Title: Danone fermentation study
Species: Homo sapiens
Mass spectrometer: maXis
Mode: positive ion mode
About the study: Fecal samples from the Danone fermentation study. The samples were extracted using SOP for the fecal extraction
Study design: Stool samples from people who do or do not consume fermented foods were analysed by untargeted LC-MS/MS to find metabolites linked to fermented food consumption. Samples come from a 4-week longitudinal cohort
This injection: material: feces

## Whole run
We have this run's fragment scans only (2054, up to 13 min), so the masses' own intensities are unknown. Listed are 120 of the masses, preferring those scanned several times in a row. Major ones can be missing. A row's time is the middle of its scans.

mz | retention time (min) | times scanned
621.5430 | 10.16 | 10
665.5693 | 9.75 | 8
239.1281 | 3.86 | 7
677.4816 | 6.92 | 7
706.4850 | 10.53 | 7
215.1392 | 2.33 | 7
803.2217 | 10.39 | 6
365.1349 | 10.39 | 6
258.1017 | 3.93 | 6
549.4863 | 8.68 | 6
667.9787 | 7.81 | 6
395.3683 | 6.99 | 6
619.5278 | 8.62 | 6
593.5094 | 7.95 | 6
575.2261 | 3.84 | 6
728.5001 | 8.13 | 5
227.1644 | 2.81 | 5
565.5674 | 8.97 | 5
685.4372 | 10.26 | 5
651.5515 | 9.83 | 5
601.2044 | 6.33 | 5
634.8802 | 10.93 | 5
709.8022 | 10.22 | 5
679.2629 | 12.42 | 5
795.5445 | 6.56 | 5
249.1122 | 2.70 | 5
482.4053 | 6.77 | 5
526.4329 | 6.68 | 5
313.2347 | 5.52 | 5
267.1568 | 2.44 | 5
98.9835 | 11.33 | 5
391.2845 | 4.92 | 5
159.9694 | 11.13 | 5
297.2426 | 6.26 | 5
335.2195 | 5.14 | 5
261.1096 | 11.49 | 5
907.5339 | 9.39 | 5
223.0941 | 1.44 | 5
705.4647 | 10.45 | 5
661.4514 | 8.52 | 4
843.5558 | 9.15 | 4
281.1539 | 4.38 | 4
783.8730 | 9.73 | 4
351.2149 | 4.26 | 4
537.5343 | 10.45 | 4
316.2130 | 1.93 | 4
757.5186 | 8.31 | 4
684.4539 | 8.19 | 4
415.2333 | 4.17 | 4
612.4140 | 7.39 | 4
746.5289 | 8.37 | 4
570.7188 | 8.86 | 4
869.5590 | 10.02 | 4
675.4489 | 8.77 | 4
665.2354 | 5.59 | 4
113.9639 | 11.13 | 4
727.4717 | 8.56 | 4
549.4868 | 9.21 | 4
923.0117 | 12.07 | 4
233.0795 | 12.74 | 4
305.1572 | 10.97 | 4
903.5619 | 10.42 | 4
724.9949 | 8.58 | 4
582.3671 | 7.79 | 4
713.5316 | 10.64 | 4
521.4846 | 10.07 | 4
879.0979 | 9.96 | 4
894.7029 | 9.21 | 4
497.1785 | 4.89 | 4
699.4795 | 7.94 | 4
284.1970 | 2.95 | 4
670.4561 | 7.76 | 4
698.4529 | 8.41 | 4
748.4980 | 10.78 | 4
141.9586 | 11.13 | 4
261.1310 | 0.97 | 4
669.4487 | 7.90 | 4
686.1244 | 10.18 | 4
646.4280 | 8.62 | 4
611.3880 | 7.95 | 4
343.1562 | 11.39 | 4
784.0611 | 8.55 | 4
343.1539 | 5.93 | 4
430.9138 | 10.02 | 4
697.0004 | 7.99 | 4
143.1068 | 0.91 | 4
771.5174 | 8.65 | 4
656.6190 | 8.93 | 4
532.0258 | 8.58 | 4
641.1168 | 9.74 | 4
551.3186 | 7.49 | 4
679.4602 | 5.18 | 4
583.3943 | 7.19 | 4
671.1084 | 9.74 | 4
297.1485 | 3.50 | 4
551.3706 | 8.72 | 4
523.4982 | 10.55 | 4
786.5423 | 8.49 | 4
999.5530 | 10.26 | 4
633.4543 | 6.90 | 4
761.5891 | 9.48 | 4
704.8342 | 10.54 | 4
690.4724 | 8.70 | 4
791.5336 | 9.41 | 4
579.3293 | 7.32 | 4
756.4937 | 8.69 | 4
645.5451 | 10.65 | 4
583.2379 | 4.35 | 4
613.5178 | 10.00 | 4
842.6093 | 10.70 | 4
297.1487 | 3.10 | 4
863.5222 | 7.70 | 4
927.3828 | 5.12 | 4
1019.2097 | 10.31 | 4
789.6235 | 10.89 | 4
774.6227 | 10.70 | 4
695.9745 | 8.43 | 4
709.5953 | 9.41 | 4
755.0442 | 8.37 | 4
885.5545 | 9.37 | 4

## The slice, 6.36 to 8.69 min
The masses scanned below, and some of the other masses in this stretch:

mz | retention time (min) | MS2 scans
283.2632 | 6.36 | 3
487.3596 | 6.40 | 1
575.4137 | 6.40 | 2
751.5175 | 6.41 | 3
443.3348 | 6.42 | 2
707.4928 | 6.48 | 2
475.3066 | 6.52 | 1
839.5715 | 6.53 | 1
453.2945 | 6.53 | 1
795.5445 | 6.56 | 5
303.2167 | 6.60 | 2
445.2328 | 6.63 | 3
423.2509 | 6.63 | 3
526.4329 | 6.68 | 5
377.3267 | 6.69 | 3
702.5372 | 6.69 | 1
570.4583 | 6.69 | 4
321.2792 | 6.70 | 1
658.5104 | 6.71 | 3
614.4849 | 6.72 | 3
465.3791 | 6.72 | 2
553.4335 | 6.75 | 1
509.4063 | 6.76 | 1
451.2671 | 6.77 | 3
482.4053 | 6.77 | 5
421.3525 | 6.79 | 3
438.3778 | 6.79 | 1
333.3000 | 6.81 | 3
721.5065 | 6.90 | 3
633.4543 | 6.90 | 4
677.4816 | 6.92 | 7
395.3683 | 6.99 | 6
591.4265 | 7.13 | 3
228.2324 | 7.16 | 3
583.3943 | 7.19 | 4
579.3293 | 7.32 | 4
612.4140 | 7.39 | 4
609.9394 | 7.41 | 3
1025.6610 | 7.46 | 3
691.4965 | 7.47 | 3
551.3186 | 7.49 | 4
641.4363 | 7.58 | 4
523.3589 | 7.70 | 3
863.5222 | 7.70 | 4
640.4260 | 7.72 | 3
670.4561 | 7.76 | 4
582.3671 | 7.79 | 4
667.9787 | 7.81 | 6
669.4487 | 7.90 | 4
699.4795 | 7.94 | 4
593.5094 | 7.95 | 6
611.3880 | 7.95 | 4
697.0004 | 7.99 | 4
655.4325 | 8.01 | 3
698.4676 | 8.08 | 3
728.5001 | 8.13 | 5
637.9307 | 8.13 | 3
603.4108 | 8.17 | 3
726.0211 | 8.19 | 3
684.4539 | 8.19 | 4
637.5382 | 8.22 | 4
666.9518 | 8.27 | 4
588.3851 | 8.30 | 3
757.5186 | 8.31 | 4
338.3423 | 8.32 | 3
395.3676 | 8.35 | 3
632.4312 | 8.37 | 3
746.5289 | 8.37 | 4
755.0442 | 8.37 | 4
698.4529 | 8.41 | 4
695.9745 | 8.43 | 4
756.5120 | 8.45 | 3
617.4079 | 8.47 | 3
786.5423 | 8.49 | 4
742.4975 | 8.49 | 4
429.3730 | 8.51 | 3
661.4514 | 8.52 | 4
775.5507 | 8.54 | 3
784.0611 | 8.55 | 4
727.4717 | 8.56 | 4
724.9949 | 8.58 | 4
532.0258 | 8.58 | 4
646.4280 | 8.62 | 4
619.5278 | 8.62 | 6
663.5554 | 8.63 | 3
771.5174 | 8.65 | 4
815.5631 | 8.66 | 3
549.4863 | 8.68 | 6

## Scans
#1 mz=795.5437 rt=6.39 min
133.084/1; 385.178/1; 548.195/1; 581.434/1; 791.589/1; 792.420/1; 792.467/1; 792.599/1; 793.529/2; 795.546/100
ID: Best ion formula, uncertain: C39H80NaO14+. Another ion of the same compound would help confirm this.

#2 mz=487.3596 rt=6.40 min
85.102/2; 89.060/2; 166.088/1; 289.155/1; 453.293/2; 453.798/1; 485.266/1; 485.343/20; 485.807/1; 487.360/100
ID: Low-mass fragments fit 89.060 C4H9O2+, 85.102 C6H13+.

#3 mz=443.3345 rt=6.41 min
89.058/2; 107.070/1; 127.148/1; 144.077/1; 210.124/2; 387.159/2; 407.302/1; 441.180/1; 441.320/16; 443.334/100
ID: Best ion formula, uncertain: C23H48NaO6+. Another ion of the same compound would help confirm this.

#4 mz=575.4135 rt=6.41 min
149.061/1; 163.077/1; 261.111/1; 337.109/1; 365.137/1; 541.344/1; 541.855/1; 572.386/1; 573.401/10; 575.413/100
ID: Best ion formula, uncertain: C29H60NaO9+. Another ion of the same compound would help confirm this.

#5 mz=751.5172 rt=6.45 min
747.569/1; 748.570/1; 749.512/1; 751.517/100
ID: Best ion formula, uncertain: C37H76NaO13+. Another ion of the same compound would help confirm this.

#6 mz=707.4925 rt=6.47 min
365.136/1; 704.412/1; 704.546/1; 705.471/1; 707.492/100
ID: Best ion formula, uncertain: C35H72NaO12+. Another ion of the same compound would help confirm this.

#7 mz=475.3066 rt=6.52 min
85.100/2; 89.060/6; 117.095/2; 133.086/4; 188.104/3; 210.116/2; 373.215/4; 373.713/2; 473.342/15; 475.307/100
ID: Low-mass fragments fit 89.060 C4H9O2+, 85.100 C6H13+. Commonly read as 89.060 (polyethylene glycol unit), though other structures fit.

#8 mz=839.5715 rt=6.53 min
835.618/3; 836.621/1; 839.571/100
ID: Best ion formula, uncertain: C41H84NaO15+. Another ion of the same compound would help confirm this.

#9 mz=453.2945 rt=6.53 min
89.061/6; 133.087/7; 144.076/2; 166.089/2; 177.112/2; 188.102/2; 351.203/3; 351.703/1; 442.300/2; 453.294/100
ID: Low-mass fragments fit 144.076 C5H10N3O2+.

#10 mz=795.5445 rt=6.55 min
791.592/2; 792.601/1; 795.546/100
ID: Best ion formula, uncertain: C39H80NaO14+. Another ion of the same compound would help confirm this.

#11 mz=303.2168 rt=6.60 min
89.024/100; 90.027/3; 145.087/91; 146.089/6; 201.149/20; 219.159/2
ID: [M+H]+ of C16H30O5, probably dibutyl 2-butoxybutanedioate, CCCCOC(=O)CC(OCCCC)C(=O)OCCCC. (p = 0.72).
Annotated peaks: 89.024 C3H5O3+ | 145.087 C7H13O3+ | 201.149 C11H21O3+
Possible structures for C16H30O5 [M+H]+ (probability): dibutyl 2-butoxybutanedioate, CCCCOC(=O)CC(OCCCC)C(=O)OCCCC (0.72) | bis(2-methylpropyl) 2-(2-methylpropoxy)butanedioate, CC(C)COC(=O)CC(OCC(C)C)C(=O)OCC(C)C (0.03) | not listed (0.25)

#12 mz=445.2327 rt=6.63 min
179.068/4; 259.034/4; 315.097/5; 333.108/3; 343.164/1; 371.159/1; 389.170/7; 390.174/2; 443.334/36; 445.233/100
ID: Best ion formula, uncertain: C20H39NaO7P+.

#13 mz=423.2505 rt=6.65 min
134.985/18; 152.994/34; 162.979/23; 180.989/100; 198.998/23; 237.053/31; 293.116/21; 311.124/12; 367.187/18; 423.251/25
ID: [M+H]+ of C20H39O7P, probably dibutyl 2-dibutoxyphosphorylbutanedioate, CCCCOC(=O)CC(C(=O)OCCCC)P(=O)(OCCCC)OCCCC. (p = 0.76).
Annotated peaks: 134.985 C3H4O4P+ | 152.994 C3H6O5P+ | 162.979 C4H4O5P+ | 180.989 C4H6O6P+ | 237.053 C8H14O6P+ | 293.116 C12H22O6P+ | 311.124 C12H24O7P+ | 367.187 C16H32O7P+ | 423.251 precursor
Possible structures for C20H39O7P [M+H]+ (probability): dibutyl 2-dibutoxyphosphorylbutanedioate, CCCCOC(=O)CC(C(=O)OCCCC)P(=O)(OCCCC)OCCCC (0.76) | not listed (0.24)

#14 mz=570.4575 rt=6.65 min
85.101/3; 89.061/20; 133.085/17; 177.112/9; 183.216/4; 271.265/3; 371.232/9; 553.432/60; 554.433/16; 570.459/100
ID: Best ion formula, uncertain: C29H64NO9+. Another ion of the same compound would help confirm this. (p = 0.83).
Annotated peaks: 85.101 C6H13+ | 133.085 C6H13O3+ | 177.112 C8H17O4+ | 553.432 C29H61O9+ | 570.459 precursor

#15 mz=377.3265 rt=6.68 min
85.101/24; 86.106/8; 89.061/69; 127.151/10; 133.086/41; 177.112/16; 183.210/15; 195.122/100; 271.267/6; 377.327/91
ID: Best ion formula, uncertain: C21H45O5+. Another ion of the same compound would help confirm this. (p = 0.67).
Annotated peaks: 85.101 C6H13+ | 183.210 C13H27+ | 195.122 C8H19O5+ | 377.327 precursor

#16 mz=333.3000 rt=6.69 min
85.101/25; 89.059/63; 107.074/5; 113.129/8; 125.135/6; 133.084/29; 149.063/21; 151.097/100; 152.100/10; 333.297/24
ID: C19H41O4+; most likely C19H40O4 as [M+H]+. No structure assigned. (p = 0.88). Class: Organooxygen compounds. A better scan would help confirm this.
Annotated peaks: 85.101 C6H13+ | 151.097 C6H15O4+ | 333.297 precursor
Possible structures for C19H40O4 [M+H]+ (probability): 2-[2-(2-tridecoxyethoxy)ethoxy]ethanol, CCCCCCCCCCCCCOCCOCCOCCO (0.41) | 2-[2-[2-(11-methyldodecoxy)ethoxy]ethoxy]ethanol, CC(C)CCCCCCCCCCOCCOCCOCCO (0.04) | not listed (0.55)

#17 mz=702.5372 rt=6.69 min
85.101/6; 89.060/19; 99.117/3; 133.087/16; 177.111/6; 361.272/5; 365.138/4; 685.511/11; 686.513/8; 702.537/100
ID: Tentatively CCCCCCCCCCCCCOCCOCCOCCOCCOCCOCCOCCOCCOCCOCCOCCO or a related isomer (C35H72O12, [M+NH4]+). (p = 0.51). Class: Organooxygen compounds.
Annotated peaks: 85.101 C6H13+ | 89.060 C4H9O2+ | 99.117 C7H15+ | 177.111 C8H17O4+ | 361.272 C23H37O3+ | 685.511 C35H73O12+ | 702.537 precursor
Possible structures for C35H72O12 [M+NH4]+ (probability): CCCCCCCCCCCCCOCCOCCOCCOCCOCCOCCOCCOCCOCCOCCOCCO (0.41) | CC(C)CCCCCCCCCCOCCOCCOCCOCCOCCOCCOCCOCCOCCOCCOCCO (0.07) | not listed (0.52)

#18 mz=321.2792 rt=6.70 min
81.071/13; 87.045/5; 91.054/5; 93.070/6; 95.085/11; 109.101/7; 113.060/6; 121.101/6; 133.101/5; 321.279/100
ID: The ion is C21H37O2+. (p = 1.00).
Annotated peaks: 91.054 C7H7+ | 93.070 C7H9+ | 95.085 C7H11+ | 109.101 C8H13+ | 113.060 C6H9O2+ | 121.101 C9H13+ | 133.101 C10H13+ | 321.279 precursor

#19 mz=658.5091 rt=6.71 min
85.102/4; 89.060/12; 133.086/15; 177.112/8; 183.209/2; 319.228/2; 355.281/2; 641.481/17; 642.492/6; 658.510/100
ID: Tentatively C13-Alcohol-10-ethoxylate, CCCCCCCCCCCCCOCCOCCOCCOCCOCCOCCOCCOCCOCCOCCO or a related isomer (C33H68O11, [M+NH4]+). (p = 0.52). Class: Organooxygen compounds.
Annotated peaks: 85.102 C6H13+ | 89.060 C4H9O2+ | 133.086 C6H13O3+ | 177.112 C8H17O4+ | 641.481 C33H69O11+ | 658.510 precursor
Possible structures for C33H68O11 [M+NH4]+ (probability): C13-Alcohol-10-ethoxylate, CCCCCCCCCCCCCOCCOCCOCCOCCOCCOCCOCCOCCOCCOCCO (0.40) | CC(C)CCCCCCCCCCOCCOCCOCCOCCOCCOCCOCCOCCOCCOCCO (0.07) | not listed (0.53)

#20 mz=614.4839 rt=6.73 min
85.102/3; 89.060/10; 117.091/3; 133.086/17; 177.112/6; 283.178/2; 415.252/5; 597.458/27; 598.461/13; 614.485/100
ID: Tentatively CCCCCCCCCCCCCOCCOCCOCCOCCOCCOCCOCCOCCOCCO or a related isomer (C31H64O10, [M+NH4]+). (p = 0.51). Class: Organooxygen compounds.
Annotated peaks: 85.102 C6H13+ | 89.060 C4H9O2+ | 117.091 C6H13O2+ | 133.086 C6H13O3+ | 177.112 C8H17O4+ | 415.252 C18H39O10+ | 597.458 C31H65O10+ | 614.485 precursor
Possible structures for C31H64O10 [M+NH4]+ (probability): CCCCCCCCCCCCCOCCOCCOCCOCCOCCOCCOCCOCCOCCO (0.37) | CC(C)CCCCCCCCCCOCCOCCOCCOCCOCCOCCOCCOCCOCCO (0.06) | CCCCCCCCCCC(C)COCCOCCOCCOCCOCCOCCOCCOCCOCCO (0.04) | not listed (0.53)

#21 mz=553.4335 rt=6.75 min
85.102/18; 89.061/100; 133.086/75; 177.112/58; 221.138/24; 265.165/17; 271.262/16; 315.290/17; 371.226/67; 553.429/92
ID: C29H61O9+; most likely C29H60O9 as [M+H]+. No structure assigned. (p = 0.95). Class: Organooxygen compounds.
Annotated peaks: 133.086 C6H13O3+ | 177.112 C8H17O4+ | 221.138 C10H21O5+ | 265.165 C12H25O6+ | 271.262 C17H35O2+ | 315.290 C19H39O3+ | 371.226 C16H35O9+ | 553.429 precursor
Possible structures for C29H60O9 [M+H]+ (probability): CCCCCCCCCCCCCOCCOCCOCCOCCOCCOCCOCCOCCO (0.36) | CC(C)CCCCCCCCCCOCCOCCOCCOCCOCCOCCOCCOCCO (0.05) | not listed (0.59)

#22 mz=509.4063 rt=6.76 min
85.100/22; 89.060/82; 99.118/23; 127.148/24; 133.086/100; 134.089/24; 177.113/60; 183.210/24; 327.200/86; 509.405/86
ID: C27H57O8+; most likely C27H56O8 as [M+H]+. No structure assigned. (p = 0.87).
Annotated peaks: 127.148 C9H19+ | 183.210 C13H27+ | 327.200 C14H31O8+ | 509.405 precursor
Possible structures for C27H56O8 [M+H]+ (probability): CCCCCCCCCCCCCOCCOCCOCCOCCOCCOCCOCCO (0.27) | CC(C)CCCCCCCCCCOCCOCCOCCOCCOCCOCCOCCO (0.11) | not listed (0.62)

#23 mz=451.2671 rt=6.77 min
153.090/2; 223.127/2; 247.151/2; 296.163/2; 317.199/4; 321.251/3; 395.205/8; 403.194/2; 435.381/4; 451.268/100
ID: Neutral losses: C4H8 to 395.205.

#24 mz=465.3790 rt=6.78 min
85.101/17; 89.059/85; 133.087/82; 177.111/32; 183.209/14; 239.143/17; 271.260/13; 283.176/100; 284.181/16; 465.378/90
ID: C25H53O7+; most likely C25H52O7 as [M+H]+. No structure assigned. (p = 0.90). Class: Organooxygen compounds. A better scan would help confirm this.
Annotated peaks: 85.101 C6H13+ | 283.176 C12H27O7+ | 465.378 precursor

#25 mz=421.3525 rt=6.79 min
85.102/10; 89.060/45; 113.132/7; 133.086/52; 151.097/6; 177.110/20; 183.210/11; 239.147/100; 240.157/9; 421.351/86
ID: C23H49O6+; most likely C23H48O6 as [M+H]+. No structure assigned.

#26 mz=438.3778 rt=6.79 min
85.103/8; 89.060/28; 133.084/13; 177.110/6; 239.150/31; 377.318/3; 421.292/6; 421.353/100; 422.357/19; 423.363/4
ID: Appears at about the same time as scan 25, and together they fit one molecule, C23H48O6, as [M+H]+ there and [M+NH4]+ here. That would make the ion C23H52NO6+.
Annotated peaks: 239.150 C10H23O6+ | 421.353 C23H49O6+

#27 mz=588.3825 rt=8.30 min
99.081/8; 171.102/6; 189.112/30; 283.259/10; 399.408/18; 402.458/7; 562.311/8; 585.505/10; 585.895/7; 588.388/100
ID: Low-mass fragments fit 171.102 C9H15O3+, 99.081 C6H11O+.

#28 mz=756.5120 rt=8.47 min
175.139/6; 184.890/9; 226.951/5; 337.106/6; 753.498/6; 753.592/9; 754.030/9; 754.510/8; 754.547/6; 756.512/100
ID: Best ion formula, uncertain: C41H75NO9P+. A better scan would help confirm this.

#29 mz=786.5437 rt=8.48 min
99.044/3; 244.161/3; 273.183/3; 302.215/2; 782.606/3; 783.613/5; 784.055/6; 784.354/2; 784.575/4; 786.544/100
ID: Best ion formula, uncertain: C46H77NO7P+.

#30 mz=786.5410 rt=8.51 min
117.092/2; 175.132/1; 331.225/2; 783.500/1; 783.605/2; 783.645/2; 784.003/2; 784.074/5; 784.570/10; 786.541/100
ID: Best ion formula, uncertain: C46H77NO7P+. A better scan would help confirm this.

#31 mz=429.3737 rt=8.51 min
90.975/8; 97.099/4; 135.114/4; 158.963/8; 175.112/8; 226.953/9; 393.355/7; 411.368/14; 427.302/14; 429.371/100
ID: The ion is C29H49O2+. A better scan would help confirm this.

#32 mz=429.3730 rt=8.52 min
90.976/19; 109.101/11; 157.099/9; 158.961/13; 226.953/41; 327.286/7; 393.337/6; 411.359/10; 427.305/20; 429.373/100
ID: Best ion formula, uncertain: C29H49O2+.

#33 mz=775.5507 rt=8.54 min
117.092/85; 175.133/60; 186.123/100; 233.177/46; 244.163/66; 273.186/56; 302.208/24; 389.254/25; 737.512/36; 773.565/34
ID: Low-mass fragments fit 117.092 C6H13O2+.

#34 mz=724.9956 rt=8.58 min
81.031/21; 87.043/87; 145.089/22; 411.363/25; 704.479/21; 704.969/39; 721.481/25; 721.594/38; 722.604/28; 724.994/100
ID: Low-mass fragments fit 87.043 C4H7O2+.

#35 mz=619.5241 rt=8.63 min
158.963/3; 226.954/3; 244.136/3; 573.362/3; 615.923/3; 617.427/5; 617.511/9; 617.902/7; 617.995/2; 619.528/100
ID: No annotation.

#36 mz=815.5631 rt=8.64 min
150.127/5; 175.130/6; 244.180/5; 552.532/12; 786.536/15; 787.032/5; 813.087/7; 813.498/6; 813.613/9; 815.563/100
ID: Low-mass fragments fit 150.127 C10H16N+.

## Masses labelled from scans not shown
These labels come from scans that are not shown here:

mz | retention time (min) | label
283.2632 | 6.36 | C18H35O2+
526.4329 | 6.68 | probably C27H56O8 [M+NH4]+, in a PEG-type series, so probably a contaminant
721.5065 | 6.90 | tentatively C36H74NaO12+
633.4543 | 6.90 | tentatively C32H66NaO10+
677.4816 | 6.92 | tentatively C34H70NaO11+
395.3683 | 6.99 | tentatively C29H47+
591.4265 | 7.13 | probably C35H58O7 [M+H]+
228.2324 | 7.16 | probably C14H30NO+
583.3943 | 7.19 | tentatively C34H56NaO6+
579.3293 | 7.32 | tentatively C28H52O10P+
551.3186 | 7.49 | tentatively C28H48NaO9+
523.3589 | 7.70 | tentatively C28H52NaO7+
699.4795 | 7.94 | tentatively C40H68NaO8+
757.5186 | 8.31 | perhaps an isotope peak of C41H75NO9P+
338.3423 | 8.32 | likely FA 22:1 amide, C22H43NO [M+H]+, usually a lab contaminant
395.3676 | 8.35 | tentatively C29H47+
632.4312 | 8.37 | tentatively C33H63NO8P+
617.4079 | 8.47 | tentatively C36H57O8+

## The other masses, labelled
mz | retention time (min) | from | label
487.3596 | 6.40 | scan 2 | unassigned
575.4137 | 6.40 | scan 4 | tentatively C29H60NaO9+
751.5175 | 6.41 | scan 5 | tentatively C37H76NaO13+
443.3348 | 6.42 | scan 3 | tentatively C23H48NaO6+
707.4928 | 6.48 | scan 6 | tentatively C35H72NaO12+
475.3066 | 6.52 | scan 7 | unassigned
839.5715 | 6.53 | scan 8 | tentatively C41H84NaO15+
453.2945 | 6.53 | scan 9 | unassigned
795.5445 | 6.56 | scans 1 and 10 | tentatively C39H80NaO14+
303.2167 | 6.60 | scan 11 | likely dibutyl 2-butoxybutanedioate, C16H30O5 [M+H]+, usually a lab contaminant
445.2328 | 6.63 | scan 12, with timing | probably [M+Na]+ of the molecule that gives 423.2509 (likely dibutyl 2-dibutoxyphosphorylbutanedioate), usually a lab contaminant
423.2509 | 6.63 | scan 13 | likely dibutyl 2-dibutoxyphosphorylbutanedioate, C20H39O7P [M+H]+, usually a lab contaminant
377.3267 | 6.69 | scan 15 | tentatively C21H45O5+, in a PEG-type series, so probably a contaminant
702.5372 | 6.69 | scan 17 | tentatively CCCCCCCCCCCCCOCCOCCOCCOCCOCCOCCOCCOCCOCCOCCOCCO or an isomer, C35H72O12 [M+NH4]+, usually a lab contaminant
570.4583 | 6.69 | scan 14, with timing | probably [M+NH4]+ of the molecule that gives 553.4335 (C29H60O9), in a PEG-type series, so probably a contaminant
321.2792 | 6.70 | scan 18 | C21H37O2+
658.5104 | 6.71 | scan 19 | tentatively C13-Alcohol-10-ethoxylate or an isomer, C33H68O11 [M+NH4]+, usually a lab contaminant
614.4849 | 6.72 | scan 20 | tentatively CCCCCCCCCCCCCOCCOCCOCCOCCOCCOCCOCCOCCOCCO or an isomer, C31H64O10 [M+NH4]+, usually a lab contaminant
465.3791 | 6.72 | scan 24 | probably C25H52O7 [M+H]+, in a PEG-type series, so probably a contaminant
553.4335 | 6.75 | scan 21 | probably C29H60O9 [M+H]+, in a PEG-type series, so probably a contaminant
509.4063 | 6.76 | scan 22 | probably C27H56O8 [M+H]+, in a PEG-type series, so probably a contaminant
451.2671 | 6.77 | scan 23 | unassigned
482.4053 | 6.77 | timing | probably [M+NH4]+ of the molecule that gives 465.3791 (C25H52O7), in a PEG-type series, so probably a contaminant
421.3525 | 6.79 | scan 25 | probably C23H48O6 [M+H]+, in a PEG-type series, so probably a contaminant
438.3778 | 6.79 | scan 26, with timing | probably [M+NH4]+ of the molecule that gives 421.3525 (C23H48O6), in a PEG-type series, so probably a contaminant
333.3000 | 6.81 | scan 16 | probably C19H40O4 [M+H]+, in a PEG-type series, so probably a contaminant
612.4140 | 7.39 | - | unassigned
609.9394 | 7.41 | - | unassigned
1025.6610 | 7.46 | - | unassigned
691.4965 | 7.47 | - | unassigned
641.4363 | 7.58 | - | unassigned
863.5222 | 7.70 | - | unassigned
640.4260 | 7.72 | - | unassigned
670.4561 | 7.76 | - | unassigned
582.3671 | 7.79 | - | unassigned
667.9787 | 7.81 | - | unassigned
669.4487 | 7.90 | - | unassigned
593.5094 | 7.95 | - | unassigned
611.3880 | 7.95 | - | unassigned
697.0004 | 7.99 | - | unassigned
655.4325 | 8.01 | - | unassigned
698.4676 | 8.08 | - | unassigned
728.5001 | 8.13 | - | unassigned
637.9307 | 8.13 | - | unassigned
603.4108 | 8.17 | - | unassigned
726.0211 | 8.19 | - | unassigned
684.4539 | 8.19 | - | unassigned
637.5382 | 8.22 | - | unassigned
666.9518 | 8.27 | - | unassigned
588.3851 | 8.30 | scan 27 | unassigned
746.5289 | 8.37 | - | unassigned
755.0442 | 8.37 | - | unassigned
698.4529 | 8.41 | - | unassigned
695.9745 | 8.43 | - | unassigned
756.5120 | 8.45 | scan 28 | tentatively C41H75NO9P+
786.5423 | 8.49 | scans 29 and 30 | tentatively C46H77NO7P+
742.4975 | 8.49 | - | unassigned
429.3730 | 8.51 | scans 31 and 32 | probably C29H49O2+
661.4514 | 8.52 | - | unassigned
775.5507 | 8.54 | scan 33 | unassigned
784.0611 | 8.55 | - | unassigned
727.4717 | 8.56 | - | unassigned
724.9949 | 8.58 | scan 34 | unassigned
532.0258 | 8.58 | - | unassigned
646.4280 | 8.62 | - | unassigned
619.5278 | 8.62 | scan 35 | unassigned
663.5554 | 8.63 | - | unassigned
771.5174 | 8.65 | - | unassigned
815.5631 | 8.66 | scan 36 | unassigned
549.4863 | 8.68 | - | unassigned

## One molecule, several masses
- At 6.63 min, 2 masses probably come from one molecule, likely dibutyl 2-dibutoxyphosphorylbutanedioate (C20H39O7P), usually a lab contaminant: 423.2509 [M+H]+ and 445.2328 [M+Na]+.
- At 6.72 min, 2 masses probably come from one molecule, C25H52O7, in a PEG-type series, so probably a contaminant: 465.3791 [M+H]+ and 482.4053 [M+NH4]+.
- At 6.75 min, 2 masses probably come from one molecule, C29H60O9, in a PEG-type series, so probably a contaminant: 553.4335 [M+H]+ and 570.4583 [M+NH4]+.
- At 6.79 min, 2 masses probably come from one molecule, C23H48O6, in a PEG-type series, so probably a contaminant: 421.3525 [M+H]+ and 438.3778 [M+NH4]+.